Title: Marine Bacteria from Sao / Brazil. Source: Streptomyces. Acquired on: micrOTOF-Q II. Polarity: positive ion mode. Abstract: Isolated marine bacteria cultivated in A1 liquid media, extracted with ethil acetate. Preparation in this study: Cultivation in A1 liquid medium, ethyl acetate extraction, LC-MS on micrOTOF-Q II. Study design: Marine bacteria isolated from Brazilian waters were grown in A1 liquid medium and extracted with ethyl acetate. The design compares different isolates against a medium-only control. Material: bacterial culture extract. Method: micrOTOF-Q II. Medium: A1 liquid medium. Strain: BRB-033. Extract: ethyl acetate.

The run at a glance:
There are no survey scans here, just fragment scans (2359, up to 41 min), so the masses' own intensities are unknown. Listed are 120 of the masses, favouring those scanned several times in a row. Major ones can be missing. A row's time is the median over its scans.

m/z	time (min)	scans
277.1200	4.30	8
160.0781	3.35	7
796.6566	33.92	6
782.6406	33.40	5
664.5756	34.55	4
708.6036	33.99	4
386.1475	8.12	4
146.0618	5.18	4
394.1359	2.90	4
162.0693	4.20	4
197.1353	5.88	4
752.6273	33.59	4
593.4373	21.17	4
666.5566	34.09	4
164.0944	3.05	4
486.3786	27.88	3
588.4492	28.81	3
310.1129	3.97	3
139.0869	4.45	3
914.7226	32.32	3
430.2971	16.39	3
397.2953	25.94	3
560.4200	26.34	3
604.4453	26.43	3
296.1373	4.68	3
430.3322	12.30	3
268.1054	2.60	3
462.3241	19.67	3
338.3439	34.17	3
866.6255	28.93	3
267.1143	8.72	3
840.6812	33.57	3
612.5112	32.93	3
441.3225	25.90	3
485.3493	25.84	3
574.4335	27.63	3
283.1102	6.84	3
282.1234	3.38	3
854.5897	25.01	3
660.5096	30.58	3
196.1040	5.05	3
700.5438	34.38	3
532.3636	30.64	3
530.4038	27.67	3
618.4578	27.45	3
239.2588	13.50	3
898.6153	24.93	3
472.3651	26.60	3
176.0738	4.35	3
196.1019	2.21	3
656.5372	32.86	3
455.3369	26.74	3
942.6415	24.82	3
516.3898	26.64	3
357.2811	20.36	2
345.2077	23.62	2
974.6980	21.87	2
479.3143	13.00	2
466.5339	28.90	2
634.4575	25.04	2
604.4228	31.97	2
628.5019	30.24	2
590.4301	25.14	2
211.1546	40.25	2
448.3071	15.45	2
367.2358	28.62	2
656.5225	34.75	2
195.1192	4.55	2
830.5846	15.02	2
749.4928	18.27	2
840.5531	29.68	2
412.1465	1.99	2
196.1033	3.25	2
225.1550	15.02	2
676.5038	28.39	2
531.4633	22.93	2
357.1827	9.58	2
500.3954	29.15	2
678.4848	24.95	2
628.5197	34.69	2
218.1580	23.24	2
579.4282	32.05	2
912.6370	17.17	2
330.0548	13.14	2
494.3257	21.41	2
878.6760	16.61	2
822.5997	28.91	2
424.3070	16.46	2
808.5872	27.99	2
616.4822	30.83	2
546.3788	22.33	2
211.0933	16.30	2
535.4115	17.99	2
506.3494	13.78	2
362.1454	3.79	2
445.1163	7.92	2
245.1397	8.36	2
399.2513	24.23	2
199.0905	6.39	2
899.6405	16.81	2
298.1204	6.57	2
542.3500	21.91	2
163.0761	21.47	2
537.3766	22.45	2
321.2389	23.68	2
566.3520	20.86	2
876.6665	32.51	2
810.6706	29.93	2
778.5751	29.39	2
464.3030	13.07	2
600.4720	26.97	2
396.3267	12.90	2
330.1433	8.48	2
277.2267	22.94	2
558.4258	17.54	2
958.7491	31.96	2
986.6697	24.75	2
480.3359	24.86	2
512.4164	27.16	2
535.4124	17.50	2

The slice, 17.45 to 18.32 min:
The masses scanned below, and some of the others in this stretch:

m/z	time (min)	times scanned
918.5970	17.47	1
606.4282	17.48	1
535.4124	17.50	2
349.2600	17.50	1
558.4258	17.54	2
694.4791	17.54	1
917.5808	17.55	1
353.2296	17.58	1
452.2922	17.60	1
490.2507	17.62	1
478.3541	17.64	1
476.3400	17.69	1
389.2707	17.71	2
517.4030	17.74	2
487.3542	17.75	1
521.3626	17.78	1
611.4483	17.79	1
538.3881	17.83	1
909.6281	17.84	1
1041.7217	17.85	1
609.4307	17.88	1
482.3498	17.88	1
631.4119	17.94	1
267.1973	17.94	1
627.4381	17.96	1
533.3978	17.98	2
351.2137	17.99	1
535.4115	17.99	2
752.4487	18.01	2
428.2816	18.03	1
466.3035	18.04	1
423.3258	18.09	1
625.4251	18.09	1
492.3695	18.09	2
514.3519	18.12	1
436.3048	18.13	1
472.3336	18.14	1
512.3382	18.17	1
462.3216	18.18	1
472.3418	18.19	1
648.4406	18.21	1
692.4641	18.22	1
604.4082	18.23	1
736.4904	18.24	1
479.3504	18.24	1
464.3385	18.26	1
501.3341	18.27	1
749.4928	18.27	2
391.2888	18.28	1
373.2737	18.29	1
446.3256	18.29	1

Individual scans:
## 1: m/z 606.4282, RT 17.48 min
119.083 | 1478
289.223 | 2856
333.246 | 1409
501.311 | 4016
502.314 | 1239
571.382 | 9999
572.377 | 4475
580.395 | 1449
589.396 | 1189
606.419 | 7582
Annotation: Mass differences fit NH3 to 589.396, H2O + NH3 to 571.382.

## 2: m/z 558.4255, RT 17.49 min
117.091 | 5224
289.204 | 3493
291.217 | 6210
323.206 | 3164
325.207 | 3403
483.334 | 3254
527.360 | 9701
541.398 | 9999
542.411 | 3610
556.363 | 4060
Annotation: Mass differences fit NH3 to 541.398.

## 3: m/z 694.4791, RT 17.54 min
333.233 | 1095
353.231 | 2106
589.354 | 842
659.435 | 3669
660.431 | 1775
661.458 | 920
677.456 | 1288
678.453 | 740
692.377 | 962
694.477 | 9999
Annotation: Formula candidates: C39H69NO7P+, score 0.21. Mass differences fit H2O + NH3 to 659.435.

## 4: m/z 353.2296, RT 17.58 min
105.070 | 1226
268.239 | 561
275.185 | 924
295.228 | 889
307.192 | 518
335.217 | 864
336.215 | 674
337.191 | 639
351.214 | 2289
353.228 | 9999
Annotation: Formula candidates: C20H33O5+, score 0.60; C15H33N2O7+, score 0.13. If C20H33O5+: peaks explained: 335.217 C20H31O4+, 307.192 C18H27O4+, 295.228 C18H31O3+, 275.185 C14H27O5+, 105.070 C8H9+. Mass differences fit H2O to 335.217.

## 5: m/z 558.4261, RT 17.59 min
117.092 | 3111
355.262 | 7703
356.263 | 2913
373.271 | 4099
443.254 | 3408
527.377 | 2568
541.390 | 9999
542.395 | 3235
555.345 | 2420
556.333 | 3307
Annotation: Mass differences fit NH3 to 541.390, CH5N to 527.377.

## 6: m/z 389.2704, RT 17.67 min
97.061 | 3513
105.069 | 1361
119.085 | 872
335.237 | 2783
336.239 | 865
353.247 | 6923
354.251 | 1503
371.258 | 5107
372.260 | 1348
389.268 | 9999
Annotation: Likely formula C24H36O4 ([M+H]+, ion C24H37O4+). Class: Steroids and steroid derivatives.
Peaks: 105.069: C8H9+; 119.085: C9H11+; 335.237: C24H31O+ loss of 3 H2O; 353.247: C24H33O2+ loss of 2 H2O; 371.258: C24H35O3+ loss of H2O; 389.268: precursor

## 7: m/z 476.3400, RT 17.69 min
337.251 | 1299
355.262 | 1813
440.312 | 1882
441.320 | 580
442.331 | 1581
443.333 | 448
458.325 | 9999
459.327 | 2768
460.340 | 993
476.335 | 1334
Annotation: Likely formula C28H45NO5 ([M+H]+, ion C28H46NO5+).
Possible structures for C28H45NO5 [M+H]+ (probability): CC(CCC(=O)NCCCC(=O)O)C1CCC2C3CCC4CC(=O)CCC4(C)C3CC(O)C12C (in silico) 0.15; other 0.85
Peaks: 355.262: C24H35O2+; 440.312: C28H42NO3+ loss of 2 H2O; 458.325: C28H44NO4+ loss of H2O; 476.335: precursor

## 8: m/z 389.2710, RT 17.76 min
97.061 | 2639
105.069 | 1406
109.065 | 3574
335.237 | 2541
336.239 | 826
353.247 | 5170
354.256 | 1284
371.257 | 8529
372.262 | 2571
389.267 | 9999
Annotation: [M+H]+ of C24H36O4; a weak lead is 12beta-Hydroxy-3-oxochol-4-en-24-oic Acid, CC(CCC(=O)O)C1CCC2C3CCC4=CC(=O)CCC4(C)C3CC(O)C12C or something close to it. Class: Steroids and steroid derivatives.
Possible structures for C24H36O4 [M+H]+ (probability): 12beta-Hydroxy-3-oxochol-4-en-24-oic Acid, CC(CCC(=O)O)C1CCC2C3CCC4=CC(=O)CCC4(C)C3CC(O)C12C 0.34; 6beta-Hydroxy-3-oxochol-4-en-24-oic Acid, CC(CCC(=O)O)C1CCC2C3CC(O)C4=CC(=O)CCC4(C)C3CCC12C 0.05; other 0.61
Peaks: 105.069: C8H9+; 109.065: C7H9O+; 335.237: C24H31O+ loss of 3 H2O; 353.247: C24H33O2+ loss of 2 H2O; 371.257: C24H35O3+ loss of H2O; 389.267: precursor

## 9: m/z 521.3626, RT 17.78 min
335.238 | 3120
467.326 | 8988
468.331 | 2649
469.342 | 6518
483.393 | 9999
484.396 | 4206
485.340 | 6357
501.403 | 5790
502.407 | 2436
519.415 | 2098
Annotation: Mass differences fit 2 H2O to 485.340, 3 H2O to 467.326.

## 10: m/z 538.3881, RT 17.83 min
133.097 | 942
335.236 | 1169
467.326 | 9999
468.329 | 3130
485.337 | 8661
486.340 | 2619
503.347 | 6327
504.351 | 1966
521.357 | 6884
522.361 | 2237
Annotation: Formula candidates: C29H52N3O6+, score 0.11. Mass differences fit NH3 to 521.357, H2O + NH3 to 503.347.

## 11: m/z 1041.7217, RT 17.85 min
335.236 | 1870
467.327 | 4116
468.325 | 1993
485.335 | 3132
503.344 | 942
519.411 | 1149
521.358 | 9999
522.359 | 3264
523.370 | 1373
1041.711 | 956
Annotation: Ion formula probably C58H97N4O12+. Much of the strong signal is not assigned to this ion.

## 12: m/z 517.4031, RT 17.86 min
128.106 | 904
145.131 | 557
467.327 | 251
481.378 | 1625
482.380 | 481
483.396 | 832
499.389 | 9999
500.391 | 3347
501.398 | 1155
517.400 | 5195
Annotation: Ion formula probably C31H53N2O4+.
Possible structures for C31H54N2O5 [M+H-H2O]+ (probability): N-acetyl-cadaverine-CA, CC(=O)NCCCCCNC(=O)CCC(C)C1CCC2C3C(O)CC4CC(O)CCC4(C)C3CC(O)C12C (in silico) 0.10; other 0.90
Peaks: 128.106: C7H14NO+; 481.378: C31H49N2O2+ loss of 2 H2O; 499.389: C31H51N2O3+ loss of H2O; 517.400: precursor

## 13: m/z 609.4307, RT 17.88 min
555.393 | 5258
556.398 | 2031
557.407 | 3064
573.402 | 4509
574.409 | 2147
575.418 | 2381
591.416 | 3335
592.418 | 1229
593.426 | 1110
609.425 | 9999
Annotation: Ion formula probably C37H57N2O5+.
Peaks: 555.393: C37H51N2O2+ loss of 3 H2O; 573.402: C37H53N2O3+ loss of 2 H2O; 591.416: C37H55N2O4+ loss of H2O; 609.425: precursor

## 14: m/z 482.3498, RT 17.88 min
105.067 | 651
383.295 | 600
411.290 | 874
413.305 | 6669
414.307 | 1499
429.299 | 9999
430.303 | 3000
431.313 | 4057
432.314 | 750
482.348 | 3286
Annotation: Likely formula C27H44O6 ([M+NH4]+, ion C27H48NO6+).

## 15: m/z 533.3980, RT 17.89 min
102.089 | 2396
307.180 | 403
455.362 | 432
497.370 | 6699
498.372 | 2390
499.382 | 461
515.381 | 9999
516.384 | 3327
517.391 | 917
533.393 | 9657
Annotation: Likely formula C31H52N2O5 ([M+H]+, ion C31H53N2O5+). Class: Steroids and steroid derivatives.
Possible structures for C31H52N2O5 [M+H]+ (probability): CC(=O)NCCCCCNC(=O)CCC(C)C1CCC2C3C(=O)CC4CC(O)CCC4(C)C3CC(O)C12C (in silico) 0.19; other 0.81
Peaks: 455.362: C29H47N2O2+ loss of C2H6O3; 497.370: C31H49N2O3+ loss of 2 H2O; 515.381: C31H51N2O4+ loss of H2O; 533.393: precursor

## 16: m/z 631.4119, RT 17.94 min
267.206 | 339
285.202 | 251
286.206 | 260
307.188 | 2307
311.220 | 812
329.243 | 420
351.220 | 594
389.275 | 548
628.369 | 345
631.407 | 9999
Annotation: Formula candidates: C39H55N2O5+, score 0.17.

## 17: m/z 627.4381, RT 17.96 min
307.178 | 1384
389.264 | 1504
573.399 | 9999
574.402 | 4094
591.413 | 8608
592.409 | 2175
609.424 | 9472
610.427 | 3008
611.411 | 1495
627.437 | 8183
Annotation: Ion formula probably C37H59N2O6+.
Peaks: 307.178: C20H23N2O+; 573.399: C37H53N2O3+ loss of 3 H2O; 591.413: C37H55N2O4+ loss of 2 H2O; 609.424: C37H57N2O5+ loss of H2O; 627.437: precursor

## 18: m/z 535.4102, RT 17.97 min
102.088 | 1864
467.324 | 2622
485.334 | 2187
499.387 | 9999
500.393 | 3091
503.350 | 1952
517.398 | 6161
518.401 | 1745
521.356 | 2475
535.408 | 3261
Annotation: Likely formula C31H54N2O5 ([M+H]+, ion C31H55N2O5+).

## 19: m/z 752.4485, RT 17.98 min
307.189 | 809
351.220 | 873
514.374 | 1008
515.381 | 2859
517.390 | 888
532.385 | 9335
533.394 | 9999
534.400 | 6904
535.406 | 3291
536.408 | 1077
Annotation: Formula candidates: C40H67NO10P+, score 0.13; C36H66NO15+, score 0.13.

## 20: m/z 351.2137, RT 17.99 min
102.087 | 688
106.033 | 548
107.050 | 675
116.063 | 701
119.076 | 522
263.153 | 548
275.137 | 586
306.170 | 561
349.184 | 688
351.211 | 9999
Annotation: No annotation.

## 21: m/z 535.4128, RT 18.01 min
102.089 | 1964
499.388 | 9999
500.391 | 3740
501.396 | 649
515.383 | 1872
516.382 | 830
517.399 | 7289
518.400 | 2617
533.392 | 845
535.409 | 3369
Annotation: Likely formula C31H54N2O5 ([M+H]+, ion C31H55N2O5+). Class: Steroids and steroid derivatives.
Possible structures for C31H54N2O5 [M+H]+ (probability): CC(=O)N(O)CCCCCNC(=O)CCC(C)C1CCC2C3C(O)CC4CC(O)CCC4(C)C3CCC12C (in silico) 0.06; CC(=O)N(O)CCCCCNC(=O)CCC(C)C1CCC2C3CCC4CC(O)CCC4(C)C3CC(O)C12C (in silico) 0.05; other 0.89
Peaks: 102.089: C5H12NO+; 499.388: C31H51N2O3+ loss of 2 H2O; 517.399: C31H53N2O4+ loss of H2O; 535.409: precursor

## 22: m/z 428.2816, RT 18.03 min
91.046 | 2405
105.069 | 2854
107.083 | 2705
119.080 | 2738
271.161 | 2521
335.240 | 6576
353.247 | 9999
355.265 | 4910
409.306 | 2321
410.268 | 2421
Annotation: Ion formula probably C26H38NO4+.
Peaks: 105.069: C8H9+; 353.247: C24H33O2+ loss of C2H5NO2; 355.265: C24H35O2+ loss of C2H3NO2; 410.268: C26H36NO3+ loss of H2O

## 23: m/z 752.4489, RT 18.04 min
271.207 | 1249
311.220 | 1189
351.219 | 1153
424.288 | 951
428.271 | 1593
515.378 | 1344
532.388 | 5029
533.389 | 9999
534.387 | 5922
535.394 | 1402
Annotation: Formula candidates: C40H67NO10P+, score 0.09.

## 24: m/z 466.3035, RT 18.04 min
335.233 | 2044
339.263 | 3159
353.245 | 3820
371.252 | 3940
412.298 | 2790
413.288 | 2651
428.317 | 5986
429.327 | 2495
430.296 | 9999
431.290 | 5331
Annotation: Unassigned.

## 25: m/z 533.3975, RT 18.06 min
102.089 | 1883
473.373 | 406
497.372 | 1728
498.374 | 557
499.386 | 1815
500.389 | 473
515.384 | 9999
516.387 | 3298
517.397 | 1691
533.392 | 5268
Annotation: Likely formula C31H52N2O5 ([M+H]+, ion C31H53N2O5+). Class: Steroids and steroid derivatives.
Possible structures for C31H52N2O5 [M+H]+ (probability): CC(=O)NCCCCCNC(=O)CCC(C)C1CCC2C3C(=O)CC4CC(O)CCC4(C)C3CC(O)C12C (in silico) 0.19; other 0.81
Peaks: 473.373: C29H49N2O3+ loss of C2H4O2; 497.372: C31H49N2O3+ loss of 2 H2O; 515.384: C31H51N2O4+ loss of H2O; 533.392: precursor

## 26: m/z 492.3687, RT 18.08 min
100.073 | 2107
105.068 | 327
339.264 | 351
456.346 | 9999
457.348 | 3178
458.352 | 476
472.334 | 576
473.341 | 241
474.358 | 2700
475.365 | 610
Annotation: Likely formula C29H49NO5 ([M+H]+, ion C29H50NO5+). Class: Steroids and steroid derivatives.
Possible structures for C29H49NO5 [M+H]+ (probability): CC(CCC(=O)NCCCCC(=O)O)C1CCC2C3CC(O)C4CC(O)CCC4(C)C3CCC12C (in silico) 0.06; Val-UDCA, CC(C)C(NC(=O)CCC(C)C1CCC2C3C(O)CC4CC(O)CCC4(C)C3CCC12C)C(=O)O 0.04; other 0.90
Peaks: 100.073: C5H10NO+; 456.346: C29H46NO3+ loss of 2 H2O; 474.358: C29H48NO4+ loss of H2O

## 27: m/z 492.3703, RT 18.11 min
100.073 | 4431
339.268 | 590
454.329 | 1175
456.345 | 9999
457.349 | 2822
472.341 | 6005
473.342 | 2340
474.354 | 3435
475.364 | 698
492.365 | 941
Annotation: Likely formula C29H49NO5 ([M+H]+, ion C29H50NO5+). Class: Steroids and steroid derivatives.
Possible structures for C29H49NO5 [M+H]+ (probability): CC(CCC(=O)NCCCCC(=O)O)C1CCC2C3CC(O)C4CC(O)CCC4(C)C3CCC12C (in silico) 0.06; Val-UDCA, CC(C)C(NC(=O)CCC(C)C1CCC2C3C(O)CC4CC(O)CCC4(C)C3CCC12C)C(=O)O 0.04; other 0.90
Peaks: 456.345: C29H46NO3+ loss of 2 H2O; 474.354: C29H48NO4+ loss of H2O; 492.365: precursor

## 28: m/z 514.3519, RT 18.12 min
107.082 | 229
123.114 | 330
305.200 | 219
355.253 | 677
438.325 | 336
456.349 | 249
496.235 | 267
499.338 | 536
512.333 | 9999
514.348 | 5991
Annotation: Comes out with scan 26, and the two masses fit one molecule, C29H49NO5, as [M+H]+ there and [M+Na]+ here. So this ion is probably C29H49NNaO5+.

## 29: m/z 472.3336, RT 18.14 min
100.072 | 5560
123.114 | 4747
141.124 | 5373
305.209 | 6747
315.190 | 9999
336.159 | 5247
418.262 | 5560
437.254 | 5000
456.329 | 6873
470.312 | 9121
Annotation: Unknown.

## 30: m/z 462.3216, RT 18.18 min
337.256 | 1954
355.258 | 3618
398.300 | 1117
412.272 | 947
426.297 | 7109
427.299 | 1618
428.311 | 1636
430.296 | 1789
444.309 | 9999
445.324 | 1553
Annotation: Likely formula C27H43NO5 ([M+H]+, ion C27H44NO5+).
Peaks: 355.258: C24H35O2+; 426.297: C27H40NO3+ loss of 2 H2O; 430.296: C26H40NO4+ loss of CH4O; 444.309: C27H42NO4+ loss of H2O

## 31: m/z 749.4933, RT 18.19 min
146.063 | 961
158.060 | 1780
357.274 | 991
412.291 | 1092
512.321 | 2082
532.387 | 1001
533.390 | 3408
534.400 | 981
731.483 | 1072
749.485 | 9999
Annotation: Formula candidates: C48H65N2O5+, score 0.14; C41H69N2O10+, score 0.12.

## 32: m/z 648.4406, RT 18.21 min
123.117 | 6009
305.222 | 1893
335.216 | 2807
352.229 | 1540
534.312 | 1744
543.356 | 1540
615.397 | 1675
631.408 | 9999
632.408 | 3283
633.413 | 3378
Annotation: Mass differences fit NH3 to 631.408. Small ions: 123.117 C9H15+.

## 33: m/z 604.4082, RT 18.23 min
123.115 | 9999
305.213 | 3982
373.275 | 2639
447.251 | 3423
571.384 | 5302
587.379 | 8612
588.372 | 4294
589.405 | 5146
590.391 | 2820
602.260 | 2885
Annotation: Mass differences fit NH3 to 587.379.

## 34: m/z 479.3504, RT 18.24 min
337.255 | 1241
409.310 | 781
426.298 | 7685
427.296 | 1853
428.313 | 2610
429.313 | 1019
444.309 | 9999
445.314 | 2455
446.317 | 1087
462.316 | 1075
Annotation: Appears at about the same time as scan 30, and together they fit one molecule, C27H43NO5, as [M+H]+ there and [M+NH4]+ here. So this ion is probably C27H47N2O5+.
Peaks: 426.298: C27H40NO3+ loss of 2 H2O + NH3; 427.296: C26H39N2O3+; 444.309: C27H42NO4+ loss of H2O + NH3; 462.316: C27H44NO5+ loss of NH3

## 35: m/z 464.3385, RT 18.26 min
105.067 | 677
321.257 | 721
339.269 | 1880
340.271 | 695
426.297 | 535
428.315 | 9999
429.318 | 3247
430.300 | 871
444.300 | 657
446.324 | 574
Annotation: [M+H]+ of C27H45NO5; probably CC(CCC(=O)NCCC(=O)O)C1CCC2C3CCC4CC(O)CCC4(C)C3CC(O)C12C or a near isomer. Class: Steroids and steroid derivatives.
Peaks: 321.257: C24H33+; 339.269: C24H35O+; 428.315: C27H42NO3+ loss of 2 H2O; 446.324: C27H44NO4+ loss of H2O

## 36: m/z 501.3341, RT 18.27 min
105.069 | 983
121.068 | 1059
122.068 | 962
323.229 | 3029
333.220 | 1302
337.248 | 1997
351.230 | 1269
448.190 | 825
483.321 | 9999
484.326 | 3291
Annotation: Formula candidates: C26H49N2O5S+, score 0.20. Mass differences fit H2O to 483.321.

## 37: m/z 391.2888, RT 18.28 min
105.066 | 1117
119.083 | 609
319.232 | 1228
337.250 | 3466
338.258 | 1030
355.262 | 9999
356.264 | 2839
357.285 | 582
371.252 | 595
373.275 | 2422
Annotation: [M+H-H2O]+ of C24H40O5; probably cholic acid, CC(CCC(=O)O)C1CCC2C3C(O)CC4CC(O)CCC4(C)C3CC(O)C12C or a near isomer. Class: Steroids and steroid derivatives.
Peaks: 119.083: C9H11+; 337.250: C24H33O+ loss of 3 H2O; 355.262: C24H35O2+ loss of 2 H2O; 373.275: C24H37O3+ loss of H2O

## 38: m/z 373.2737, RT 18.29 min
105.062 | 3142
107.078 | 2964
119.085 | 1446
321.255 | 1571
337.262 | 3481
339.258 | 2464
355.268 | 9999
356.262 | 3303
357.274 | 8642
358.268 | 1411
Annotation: Ion formula probably C24H37O3+. A better scan would help confirm this. Much of the strong signal is not assigned to this ion.

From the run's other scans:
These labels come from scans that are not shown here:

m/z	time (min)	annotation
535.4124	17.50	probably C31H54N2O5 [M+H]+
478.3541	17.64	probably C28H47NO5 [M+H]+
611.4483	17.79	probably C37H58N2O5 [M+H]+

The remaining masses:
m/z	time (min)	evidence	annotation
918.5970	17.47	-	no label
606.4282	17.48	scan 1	no label
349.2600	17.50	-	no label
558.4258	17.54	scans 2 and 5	no label
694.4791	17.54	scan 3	no label
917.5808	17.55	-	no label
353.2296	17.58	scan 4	no label
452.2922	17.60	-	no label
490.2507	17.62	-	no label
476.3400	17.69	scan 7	probably C28H45NO5 [M+H]+
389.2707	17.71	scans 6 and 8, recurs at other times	tentatively 12beta-Hydroxy-3-oxochol-4-en-24-oic Acid or an isomer, C24H36O4 [M+H]+ (perhaps background, or a peak's tail)
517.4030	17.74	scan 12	tentatively C31H53N2O4+
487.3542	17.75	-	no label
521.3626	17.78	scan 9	no label
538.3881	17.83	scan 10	no label
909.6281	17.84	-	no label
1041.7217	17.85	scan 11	tentatively C58H97N4O12+ (the spectrum may be mixed)
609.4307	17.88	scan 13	tentatively C37H57N2O5+
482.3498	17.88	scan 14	probably C27H44O6 [M+NH4]+
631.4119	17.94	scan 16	no label
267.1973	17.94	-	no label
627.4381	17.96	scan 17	tentatively C37H59N2O6+
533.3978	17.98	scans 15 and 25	probably C31H52N2O5 [M+H]+
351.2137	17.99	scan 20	no label
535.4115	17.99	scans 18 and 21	probably C31H54N2O5 [M+H]+
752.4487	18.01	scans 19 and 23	no label
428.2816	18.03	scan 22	tentatively C26H38NO4+
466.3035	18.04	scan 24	no label
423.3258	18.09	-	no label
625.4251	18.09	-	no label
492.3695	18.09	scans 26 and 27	probably C29H49NO5 [M+H]+
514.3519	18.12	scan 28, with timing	probably [M+Na]+ of the molecule that gives 492.3695 (C29H49NO5)
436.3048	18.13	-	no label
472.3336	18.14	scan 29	no label
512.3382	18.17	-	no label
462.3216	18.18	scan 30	probably C27H43NO5 [M+H]+
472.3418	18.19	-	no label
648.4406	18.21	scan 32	no label
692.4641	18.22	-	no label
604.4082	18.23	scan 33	no label
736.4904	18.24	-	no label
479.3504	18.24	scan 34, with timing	probably [M+NH4]+ of the molecule that gives 462.3216 (C27H43NO5)
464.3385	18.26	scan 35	likely CC(CCC(=O)NCCC(=O)O)C1CCC2C3CCC4CC(O)CCC4(C)C3CC(O)C12C or an isomer, C27H45NO5 [M+H]+
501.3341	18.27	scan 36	no label
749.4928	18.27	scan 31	no label
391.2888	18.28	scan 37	likely cholic acid or an isomer, C24H40O5 [M+H-H2O]+
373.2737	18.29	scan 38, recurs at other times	tentatively C24H37O3+ (the spectrum may be mixed) (perhaps background, or a peak's tail)
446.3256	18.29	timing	probably [M+H-H2O]+ of the molecule that gives 464.3385 (C27H45NO5)

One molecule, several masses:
- At 18.09 min, 2 masses probably come from one molecule, C29H49NO5: 492.3695 [M+H]+ and 514.3519 [M+Na]+.
- At 18.18 min, 2 masses probably come from one molecule, C27H43NO5: 462.3216 [M+H]+ and 479.3504 [M+NH4]+.
- At 18.26 min, 2 masses probably come from one molecule, likely CC(CCC(=O)NCCC(=O)O)C1CCC2C3CCC4CC(O)CCC4(C)C3CC(O)C12C or an isomer (C27H45NO5): 464.3385 [M+H]+ and 446.3256 [M+H-H2O]+.